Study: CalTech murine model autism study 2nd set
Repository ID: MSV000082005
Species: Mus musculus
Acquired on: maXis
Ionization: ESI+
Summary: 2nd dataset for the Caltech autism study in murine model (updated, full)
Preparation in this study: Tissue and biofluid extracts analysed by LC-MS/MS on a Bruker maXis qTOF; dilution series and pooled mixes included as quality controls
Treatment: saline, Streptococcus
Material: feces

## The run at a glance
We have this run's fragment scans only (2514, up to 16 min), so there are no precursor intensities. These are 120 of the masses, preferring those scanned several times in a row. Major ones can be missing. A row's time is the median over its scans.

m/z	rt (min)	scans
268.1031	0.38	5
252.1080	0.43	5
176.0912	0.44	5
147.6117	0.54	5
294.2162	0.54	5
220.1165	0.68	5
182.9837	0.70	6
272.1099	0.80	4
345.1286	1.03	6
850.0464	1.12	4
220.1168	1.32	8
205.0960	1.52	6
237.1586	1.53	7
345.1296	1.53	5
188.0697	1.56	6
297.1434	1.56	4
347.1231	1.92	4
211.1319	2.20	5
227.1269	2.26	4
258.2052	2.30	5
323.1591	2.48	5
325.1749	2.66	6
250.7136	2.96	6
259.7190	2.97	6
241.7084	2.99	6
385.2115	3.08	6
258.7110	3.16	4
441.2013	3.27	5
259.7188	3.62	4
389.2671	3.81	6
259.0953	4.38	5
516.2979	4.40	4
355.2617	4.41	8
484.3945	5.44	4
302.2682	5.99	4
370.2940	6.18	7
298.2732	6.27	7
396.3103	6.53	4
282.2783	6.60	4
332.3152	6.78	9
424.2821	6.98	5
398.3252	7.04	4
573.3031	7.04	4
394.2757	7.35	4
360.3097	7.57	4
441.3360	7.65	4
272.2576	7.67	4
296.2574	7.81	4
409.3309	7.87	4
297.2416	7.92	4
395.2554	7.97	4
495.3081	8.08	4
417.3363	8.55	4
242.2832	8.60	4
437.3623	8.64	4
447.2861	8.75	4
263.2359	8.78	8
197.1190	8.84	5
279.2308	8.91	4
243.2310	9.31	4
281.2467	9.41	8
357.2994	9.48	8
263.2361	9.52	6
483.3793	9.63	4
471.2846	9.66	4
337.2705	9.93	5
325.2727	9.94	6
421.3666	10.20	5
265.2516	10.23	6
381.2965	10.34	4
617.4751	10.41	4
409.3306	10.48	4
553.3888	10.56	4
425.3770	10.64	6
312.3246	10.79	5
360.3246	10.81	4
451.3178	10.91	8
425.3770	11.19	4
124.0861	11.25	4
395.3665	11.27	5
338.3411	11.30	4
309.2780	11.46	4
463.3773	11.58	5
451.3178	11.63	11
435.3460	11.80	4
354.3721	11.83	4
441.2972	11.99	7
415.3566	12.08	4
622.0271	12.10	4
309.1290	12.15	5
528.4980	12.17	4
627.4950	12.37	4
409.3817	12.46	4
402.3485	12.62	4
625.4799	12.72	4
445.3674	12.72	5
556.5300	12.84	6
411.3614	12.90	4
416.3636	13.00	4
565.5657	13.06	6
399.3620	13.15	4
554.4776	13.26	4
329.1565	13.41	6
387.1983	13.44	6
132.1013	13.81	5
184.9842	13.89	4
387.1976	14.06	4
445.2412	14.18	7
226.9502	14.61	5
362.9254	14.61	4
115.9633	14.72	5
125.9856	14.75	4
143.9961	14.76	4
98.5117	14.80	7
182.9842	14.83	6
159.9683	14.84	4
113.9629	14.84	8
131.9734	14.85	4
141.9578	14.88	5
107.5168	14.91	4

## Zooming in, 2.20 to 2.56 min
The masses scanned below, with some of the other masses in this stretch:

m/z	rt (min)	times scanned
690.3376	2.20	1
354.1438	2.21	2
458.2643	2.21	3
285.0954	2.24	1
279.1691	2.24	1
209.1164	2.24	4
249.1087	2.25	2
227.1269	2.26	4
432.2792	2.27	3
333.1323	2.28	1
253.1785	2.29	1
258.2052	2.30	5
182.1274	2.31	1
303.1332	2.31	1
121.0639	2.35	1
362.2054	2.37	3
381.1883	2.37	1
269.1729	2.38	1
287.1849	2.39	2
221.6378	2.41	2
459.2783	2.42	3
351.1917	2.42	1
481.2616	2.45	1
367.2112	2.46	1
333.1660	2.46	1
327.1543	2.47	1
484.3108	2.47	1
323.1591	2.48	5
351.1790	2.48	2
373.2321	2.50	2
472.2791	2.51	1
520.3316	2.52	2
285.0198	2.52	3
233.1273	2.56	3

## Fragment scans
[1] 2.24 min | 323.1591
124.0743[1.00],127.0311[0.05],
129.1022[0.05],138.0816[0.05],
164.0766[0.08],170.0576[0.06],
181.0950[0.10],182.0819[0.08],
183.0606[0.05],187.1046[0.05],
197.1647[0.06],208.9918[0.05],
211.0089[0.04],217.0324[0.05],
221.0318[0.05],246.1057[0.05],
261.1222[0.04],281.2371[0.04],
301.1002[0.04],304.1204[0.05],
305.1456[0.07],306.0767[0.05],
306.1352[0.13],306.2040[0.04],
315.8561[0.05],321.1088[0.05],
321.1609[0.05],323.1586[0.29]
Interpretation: Ion C16H23N2O5+, likely [M+H]+ of C16H22N2O5; structure open. Confidence 0.79.
Fragment ions:
m/z 124.0743 C7H10NO+
m/z 129.1022 C6H13N2O+
m/z 261.1222 C14H17N2O3+ (C2H6O2 lost)
m/z 323.1586 C16H23N2O5+ precursor

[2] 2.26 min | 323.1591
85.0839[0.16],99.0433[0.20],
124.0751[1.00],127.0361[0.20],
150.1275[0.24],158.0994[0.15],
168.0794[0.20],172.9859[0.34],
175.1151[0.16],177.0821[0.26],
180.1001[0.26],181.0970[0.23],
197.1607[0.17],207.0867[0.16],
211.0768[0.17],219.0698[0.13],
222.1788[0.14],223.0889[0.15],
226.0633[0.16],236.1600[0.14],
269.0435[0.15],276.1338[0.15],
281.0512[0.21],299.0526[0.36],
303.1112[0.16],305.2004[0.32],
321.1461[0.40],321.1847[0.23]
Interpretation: Tentative composition C16H23N2O5+.

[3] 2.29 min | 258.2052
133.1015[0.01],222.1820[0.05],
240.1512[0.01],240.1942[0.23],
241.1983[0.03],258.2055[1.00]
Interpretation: Ion C14H28NO3+, likely [M+H]+ of C14H27NO3; structure open. This scan alone may not settle the call. Confidence 0.74.
Fragment ions:
m/z 240.1942 C14H26NO2+ (H2O lost)
m/z 258.2055 C14H28NO3+ precursor

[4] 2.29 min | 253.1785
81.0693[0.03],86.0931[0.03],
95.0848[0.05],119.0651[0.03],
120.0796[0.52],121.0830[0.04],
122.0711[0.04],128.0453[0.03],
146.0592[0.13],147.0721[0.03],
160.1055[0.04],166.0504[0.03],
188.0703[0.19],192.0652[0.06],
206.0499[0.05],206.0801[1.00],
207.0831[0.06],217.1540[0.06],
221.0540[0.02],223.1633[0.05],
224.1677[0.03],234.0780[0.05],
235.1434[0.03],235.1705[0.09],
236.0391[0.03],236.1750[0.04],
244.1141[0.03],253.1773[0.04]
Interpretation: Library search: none. No formula scored well. Fragments with one fitting formula: 95.0848 C7H11+.

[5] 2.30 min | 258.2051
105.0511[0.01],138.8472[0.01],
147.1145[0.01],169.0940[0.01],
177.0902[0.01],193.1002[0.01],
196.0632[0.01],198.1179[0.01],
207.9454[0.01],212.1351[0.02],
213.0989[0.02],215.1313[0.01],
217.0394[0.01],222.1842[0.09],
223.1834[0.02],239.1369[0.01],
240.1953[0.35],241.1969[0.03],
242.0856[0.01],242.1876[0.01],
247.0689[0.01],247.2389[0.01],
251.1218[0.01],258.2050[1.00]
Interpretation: Ion C14H28NO3+, likely [M+H]+ of C14H27NO3; structure open. This scan alone may not settle the call. Confidence 0.74.
Fragment ions:
m/z 222.1842 C14H24NO+ (2 H2O lost)
m/z 240.1953 C14H26NO2+ (H2O lost)
m/z 258.2050 C14H28NO3+ precursor

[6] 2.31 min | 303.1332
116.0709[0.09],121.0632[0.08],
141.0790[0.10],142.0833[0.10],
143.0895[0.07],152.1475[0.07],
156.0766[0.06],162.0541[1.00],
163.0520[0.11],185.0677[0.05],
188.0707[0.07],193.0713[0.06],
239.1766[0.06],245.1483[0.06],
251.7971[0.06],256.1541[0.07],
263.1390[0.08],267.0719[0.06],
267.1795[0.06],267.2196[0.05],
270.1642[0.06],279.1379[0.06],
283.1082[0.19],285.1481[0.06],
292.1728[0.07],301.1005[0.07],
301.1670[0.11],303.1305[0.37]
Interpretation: Tentative composition C16H19N2O4+. Confidence 0.79.
Fragment ions:
m/z 116.0709 C5H10NO2+
m/z 162.0541 C9H8NO2+
m/z 303.1305 C16H19N2O4+ precursor

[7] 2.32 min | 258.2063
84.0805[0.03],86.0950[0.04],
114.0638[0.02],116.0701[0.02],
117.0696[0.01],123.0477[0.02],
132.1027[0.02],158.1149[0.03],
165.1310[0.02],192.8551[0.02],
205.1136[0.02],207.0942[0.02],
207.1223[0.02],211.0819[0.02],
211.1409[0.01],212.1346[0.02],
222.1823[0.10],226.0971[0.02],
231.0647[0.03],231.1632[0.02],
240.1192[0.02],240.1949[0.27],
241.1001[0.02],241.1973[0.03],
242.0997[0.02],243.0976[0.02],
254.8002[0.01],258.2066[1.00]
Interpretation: Ion C14H28NO3+, likely [M+H]+ of C14H27NO3; structure open. Confidence 0.72.
Fragment ions:
m/z 84.0805 C5H10N+
m/z 86.0950 C5H12N+
m/z 116.0701 C5H10NO2+
m/z 117.0696 C9H9+
m/z 240.1949 C14H26NO2+ (H2O lost)
m/z 258.2066 C14H28NO3+ precursor

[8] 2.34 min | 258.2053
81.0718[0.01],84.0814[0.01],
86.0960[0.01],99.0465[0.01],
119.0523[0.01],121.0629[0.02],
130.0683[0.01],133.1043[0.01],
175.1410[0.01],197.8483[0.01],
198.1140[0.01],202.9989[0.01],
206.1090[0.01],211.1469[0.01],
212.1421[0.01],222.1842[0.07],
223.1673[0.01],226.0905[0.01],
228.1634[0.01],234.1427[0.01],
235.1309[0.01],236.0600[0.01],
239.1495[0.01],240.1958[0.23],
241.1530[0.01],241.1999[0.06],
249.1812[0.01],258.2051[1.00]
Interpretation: Tentative composition C14H28NO3+. This scan alone may not settle the call.

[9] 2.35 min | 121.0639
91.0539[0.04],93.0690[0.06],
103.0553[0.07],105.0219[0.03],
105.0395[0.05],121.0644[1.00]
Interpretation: Composition C8H9O+; not identified further. This scan alone may not settle the call.

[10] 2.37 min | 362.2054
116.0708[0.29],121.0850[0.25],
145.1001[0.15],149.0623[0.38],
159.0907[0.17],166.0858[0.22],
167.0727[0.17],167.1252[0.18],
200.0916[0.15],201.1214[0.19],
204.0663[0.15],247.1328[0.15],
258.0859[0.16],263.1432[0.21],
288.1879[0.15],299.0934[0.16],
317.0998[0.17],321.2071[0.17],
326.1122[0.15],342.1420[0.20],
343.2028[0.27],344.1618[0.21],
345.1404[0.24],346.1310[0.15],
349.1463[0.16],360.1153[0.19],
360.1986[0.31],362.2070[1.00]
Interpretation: Tentative composition C19H28N3O4+. This scan alone may not settle the call.

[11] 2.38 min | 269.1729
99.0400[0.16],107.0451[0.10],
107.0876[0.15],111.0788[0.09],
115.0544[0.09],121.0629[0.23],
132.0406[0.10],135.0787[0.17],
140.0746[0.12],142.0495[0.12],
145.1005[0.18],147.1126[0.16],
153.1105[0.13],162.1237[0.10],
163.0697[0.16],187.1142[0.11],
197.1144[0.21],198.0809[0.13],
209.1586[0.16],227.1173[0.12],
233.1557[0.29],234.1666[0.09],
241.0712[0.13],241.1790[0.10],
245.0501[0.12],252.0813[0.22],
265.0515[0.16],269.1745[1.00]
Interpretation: Tentative composition C15H25O4+. This scan alone may not settle the call. Some main peaks are unassigned, so the spectrum may be mixed.

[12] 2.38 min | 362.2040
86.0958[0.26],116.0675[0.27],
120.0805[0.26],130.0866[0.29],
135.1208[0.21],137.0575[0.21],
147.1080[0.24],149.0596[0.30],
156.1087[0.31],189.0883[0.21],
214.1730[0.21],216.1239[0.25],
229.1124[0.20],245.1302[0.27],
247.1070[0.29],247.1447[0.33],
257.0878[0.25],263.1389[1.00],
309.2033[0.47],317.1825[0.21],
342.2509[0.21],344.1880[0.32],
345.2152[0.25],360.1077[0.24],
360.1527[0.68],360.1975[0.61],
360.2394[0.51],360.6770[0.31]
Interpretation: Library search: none. No formula scored well. Mass differences fit CH3NO to 317.1825. Fragments with one fitting formula: 120.0805 C8H10N+, 86.0958 C5H12N+. Often a marker: 120.0805 (phenylalanine immonium), 86.0958 (leucine or isoleucine immonium); isomers are possible.

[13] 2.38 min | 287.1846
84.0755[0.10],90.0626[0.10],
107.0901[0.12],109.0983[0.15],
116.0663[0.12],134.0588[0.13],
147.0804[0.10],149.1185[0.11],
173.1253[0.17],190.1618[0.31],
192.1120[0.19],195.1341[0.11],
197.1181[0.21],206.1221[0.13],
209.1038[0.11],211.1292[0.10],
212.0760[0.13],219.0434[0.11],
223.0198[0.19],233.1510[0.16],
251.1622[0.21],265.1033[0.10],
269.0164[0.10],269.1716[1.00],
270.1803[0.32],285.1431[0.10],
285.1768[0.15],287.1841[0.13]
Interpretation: Tentative composition C15H27O5+. This ion alone may not settle the call.

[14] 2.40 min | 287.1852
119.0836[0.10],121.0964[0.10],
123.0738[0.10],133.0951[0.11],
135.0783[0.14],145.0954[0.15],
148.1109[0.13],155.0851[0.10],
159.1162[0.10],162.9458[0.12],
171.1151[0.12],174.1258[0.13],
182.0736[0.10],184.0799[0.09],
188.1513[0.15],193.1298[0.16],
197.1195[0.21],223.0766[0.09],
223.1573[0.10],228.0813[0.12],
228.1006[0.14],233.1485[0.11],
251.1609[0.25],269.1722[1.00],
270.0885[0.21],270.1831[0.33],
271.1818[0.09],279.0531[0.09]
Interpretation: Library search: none. No formula scored well. Fragments with one fitting formula: 148.1109 C10H14N+, 121.0964 C4H13N2O2+.

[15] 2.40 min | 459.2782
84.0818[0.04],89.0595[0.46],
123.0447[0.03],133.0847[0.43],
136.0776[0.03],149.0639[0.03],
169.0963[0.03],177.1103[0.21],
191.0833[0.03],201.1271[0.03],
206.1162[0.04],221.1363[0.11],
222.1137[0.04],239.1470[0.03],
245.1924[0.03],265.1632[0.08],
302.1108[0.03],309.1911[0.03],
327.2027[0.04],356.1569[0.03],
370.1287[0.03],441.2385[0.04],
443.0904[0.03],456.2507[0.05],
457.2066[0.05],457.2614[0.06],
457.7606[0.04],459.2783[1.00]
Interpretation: [M+H]+ of C20H42O11, probably decaethylene glycol, OCCOCCOCCOCCOCCOCCOCCOCCOCCOCCO. Confidence 0.82. Likely class: Organooxygen compounds.
Fragment ions:
m/z 89.0595 C4H9O2+ (piece *CCOCCO)
m/z 133.0847 C6H13O3+ (piece *CCOCCOCCO)
m/z 177.1103 C8H17O4+ (piece *CCOCCOCCOCCO)
m/z 201.1271 C14H17O+
m/z 221.1363 C10H21O5+ (piece *CCOCCOCCOCCOCCO)
m/z 239.1470 C10H23O6+ (piece *OCCOCCOCCOCCOCCO)
m/z 265.1632 C12H25O6+ (piece *CCOCCOCCOCCOCCOCCO)
m/z 459.2783 C20H43O11+ precursor
Chance of each structure for C20H42O11 [M+H]+:
0.82 decaethylene glycol, OCCOCCOCCOCCOCCOCCOCCOCCOCCOCCO
0.18 not listed

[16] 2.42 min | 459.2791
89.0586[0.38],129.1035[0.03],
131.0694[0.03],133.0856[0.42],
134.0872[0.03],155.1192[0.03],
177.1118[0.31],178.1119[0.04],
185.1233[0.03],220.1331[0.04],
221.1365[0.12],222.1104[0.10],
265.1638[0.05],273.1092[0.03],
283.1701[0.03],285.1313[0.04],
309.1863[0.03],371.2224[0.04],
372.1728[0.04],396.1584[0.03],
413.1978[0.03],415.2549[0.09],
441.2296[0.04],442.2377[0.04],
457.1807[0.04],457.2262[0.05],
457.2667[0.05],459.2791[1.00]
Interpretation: [M+H]+ of C20H42O11, probably decaethylene glycol, OCCOCCOCCOCCOCCOCCOCCOCCOCCOCCO. This scan alone may not settle the call. Confidence 0.77.
Fragment ions:
m/z 89.0586 C4H9O2+ (piece *CCOCCO)
m/z 131.0694 C6H11O3+
m/z 133.0856 C6H13O3+ (piece *CCOCCOCCO)
m/z 177.1118 C8H17O4+ (piece *CCOCCOCCOCCO)
m/z 221.1365 C10H21O5+ (piece *CCOCCOCCOCCOCCO)
m/z 265.1638 C12H25O6+ (piece *CCOCCOCCOCCOCCOCCO)
m/z 459.2791 C20H43O11+ precursor
Chance of each structure for C20H42O11 [M+H]+:
0.77 decaethylene glycol, OCCOCCOCCOCCOCCOCCOCCOCCOCCOCCO
0.04 CCOC(O)COCCOCCOCCOCCOCCOCCOCCOCCO
0.19 not listed

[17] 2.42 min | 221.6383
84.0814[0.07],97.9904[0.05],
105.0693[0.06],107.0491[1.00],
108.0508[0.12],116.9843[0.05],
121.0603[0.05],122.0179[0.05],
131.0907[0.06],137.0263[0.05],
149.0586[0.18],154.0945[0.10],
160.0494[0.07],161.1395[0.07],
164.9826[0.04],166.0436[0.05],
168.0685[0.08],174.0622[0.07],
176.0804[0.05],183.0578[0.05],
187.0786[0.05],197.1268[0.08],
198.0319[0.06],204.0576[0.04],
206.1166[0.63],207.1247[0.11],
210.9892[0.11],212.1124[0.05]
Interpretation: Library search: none. No formula scored well.

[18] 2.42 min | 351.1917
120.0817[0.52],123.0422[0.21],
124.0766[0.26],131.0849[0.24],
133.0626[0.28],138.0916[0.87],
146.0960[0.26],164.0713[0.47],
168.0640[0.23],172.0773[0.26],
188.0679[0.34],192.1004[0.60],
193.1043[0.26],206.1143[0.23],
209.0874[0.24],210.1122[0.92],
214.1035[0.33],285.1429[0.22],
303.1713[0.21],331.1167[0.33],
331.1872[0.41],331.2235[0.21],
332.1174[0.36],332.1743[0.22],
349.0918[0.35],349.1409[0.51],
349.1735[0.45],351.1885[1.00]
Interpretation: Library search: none. No formula scored well. Fragments with one fitting formula: 146.0960 C10H12N+, 131.0849 C10H11+.

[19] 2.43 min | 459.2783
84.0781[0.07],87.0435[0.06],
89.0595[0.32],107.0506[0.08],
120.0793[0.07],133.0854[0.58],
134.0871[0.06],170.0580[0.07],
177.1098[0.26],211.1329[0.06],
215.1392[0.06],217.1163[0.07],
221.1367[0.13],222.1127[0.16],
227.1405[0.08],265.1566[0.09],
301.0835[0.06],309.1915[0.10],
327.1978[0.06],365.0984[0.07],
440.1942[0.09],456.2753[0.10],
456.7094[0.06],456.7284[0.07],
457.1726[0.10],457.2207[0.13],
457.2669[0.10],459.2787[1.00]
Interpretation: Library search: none. No formula scored well. Fragments with one fitting formula: 133.0854 C6H13O3+, 89.0595 C4H9O2+, 87.0435 C4H7O2+. Often a marker: 133.0854 (polyethylene glycol unit), 89.0595 (polyethylene glycol unit); isomers are possible.

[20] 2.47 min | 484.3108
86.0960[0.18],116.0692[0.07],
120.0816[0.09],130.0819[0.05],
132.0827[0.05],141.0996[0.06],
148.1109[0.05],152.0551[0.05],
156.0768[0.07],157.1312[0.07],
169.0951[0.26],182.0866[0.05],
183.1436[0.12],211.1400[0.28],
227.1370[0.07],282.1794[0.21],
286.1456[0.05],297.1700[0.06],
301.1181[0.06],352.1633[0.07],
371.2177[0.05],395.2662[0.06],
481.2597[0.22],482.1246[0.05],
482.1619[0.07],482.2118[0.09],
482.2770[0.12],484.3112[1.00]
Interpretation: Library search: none. No formula scored well. Fragments with one fitting formula: 148.1109 C10H14N+, 86.0960 C5H12N+. Often a marker: 86.0960 (leucine or isoleucine immonium); isomers are possible.

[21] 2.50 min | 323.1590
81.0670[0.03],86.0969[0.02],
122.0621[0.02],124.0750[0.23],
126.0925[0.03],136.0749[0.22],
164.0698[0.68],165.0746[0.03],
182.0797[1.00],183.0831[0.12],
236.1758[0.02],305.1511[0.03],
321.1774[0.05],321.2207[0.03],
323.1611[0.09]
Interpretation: Tentative composition C16H23N2O5+. Confidence 0.51.
Fragment ions:
m/z 124.0750 C7H10NO+
m/z 136.0749 C8H10NO+
m/z 164.0698 C9H10NO2+
m/z 182.0797 C9H12NO3+
m/z 323.1611 C16H23N2O5+ precursor

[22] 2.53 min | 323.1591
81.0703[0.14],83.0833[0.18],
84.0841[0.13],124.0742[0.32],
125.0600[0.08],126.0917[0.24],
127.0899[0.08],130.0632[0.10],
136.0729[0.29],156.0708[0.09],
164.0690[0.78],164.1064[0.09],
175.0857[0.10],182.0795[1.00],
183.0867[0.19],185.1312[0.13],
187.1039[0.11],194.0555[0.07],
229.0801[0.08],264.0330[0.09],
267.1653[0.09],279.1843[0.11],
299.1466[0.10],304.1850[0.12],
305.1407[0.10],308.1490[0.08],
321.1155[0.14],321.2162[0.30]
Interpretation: Ion C16H23N2O5+, likely [M+H]+ of C16H22N2O5; structure open. Confidence 0.77.
Fragment ions:
m/z 81.0703 C6H9+
m/z 124.0742 C7H10NO+
m/z 125.0600 C7H9O2+
m/z 126.0917 C7H12NO+
m/z 164.0690 C9H10NO2+
m/z 164.1064 C10H14NO+
m/z 175.0857 C10H11N2O+
m/z 182.0795 C9H12NO3+
m/z 185.1312 C14H17+
m/z 229.0801 C9H13N2O5+ (C7H10 lost)

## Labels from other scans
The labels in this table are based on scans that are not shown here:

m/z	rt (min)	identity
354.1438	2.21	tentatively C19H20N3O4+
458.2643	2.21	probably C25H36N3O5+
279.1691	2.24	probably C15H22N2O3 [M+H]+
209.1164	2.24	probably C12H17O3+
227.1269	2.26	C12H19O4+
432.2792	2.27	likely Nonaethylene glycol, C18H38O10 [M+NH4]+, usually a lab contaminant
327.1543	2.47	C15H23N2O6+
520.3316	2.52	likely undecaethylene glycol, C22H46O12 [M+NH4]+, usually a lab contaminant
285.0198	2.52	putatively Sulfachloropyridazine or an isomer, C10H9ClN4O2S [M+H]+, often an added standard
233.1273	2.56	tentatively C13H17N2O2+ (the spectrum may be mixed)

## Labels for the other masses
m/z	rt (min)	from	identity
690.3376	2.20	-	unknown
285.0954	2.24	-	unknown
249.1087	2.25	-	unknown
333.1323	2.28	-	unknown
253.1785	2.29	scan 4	unknown
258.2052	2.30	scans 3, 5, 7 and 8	probably C14H27NO3 [M+H]+
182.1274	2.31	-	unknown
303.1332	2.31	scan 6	tentatively C16H19N2O4+
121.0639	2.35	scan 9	probably C8H9O+
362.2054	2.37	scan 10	tentatively C19H28N3O4+
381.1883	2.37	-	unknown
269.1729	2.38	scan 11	tentatively C15H25O4+ (the spectrum may be mixed)
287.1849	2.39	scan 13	tentatively C15H27O5+
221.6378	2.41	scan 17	unknown
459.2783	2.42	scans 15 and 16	likely decaethylene glycol, C20H42O11 [M+H]+, usually a lab contaminant
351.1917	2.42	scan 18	unknown
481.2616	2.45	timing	probably [M+Na]+ of the molecule that gives 459.2783 (likely decaethylene glycol), usually a lab contaminant
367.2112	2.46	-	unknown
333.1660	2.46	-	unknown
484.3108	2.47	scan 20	unknown
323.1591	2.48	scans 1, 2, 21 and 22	probably C16H22N2O5 [M+H]+
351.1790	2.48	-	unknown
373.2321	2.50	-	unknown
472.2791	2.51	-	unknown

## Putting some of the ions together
- At 2.42 min, 2 masses probably come from one molecule, likely decaethylene glycol (C20H42O11), usually a lab contaminant: 459.2783 [M+H]+ and 481.2616 [M+Na]+.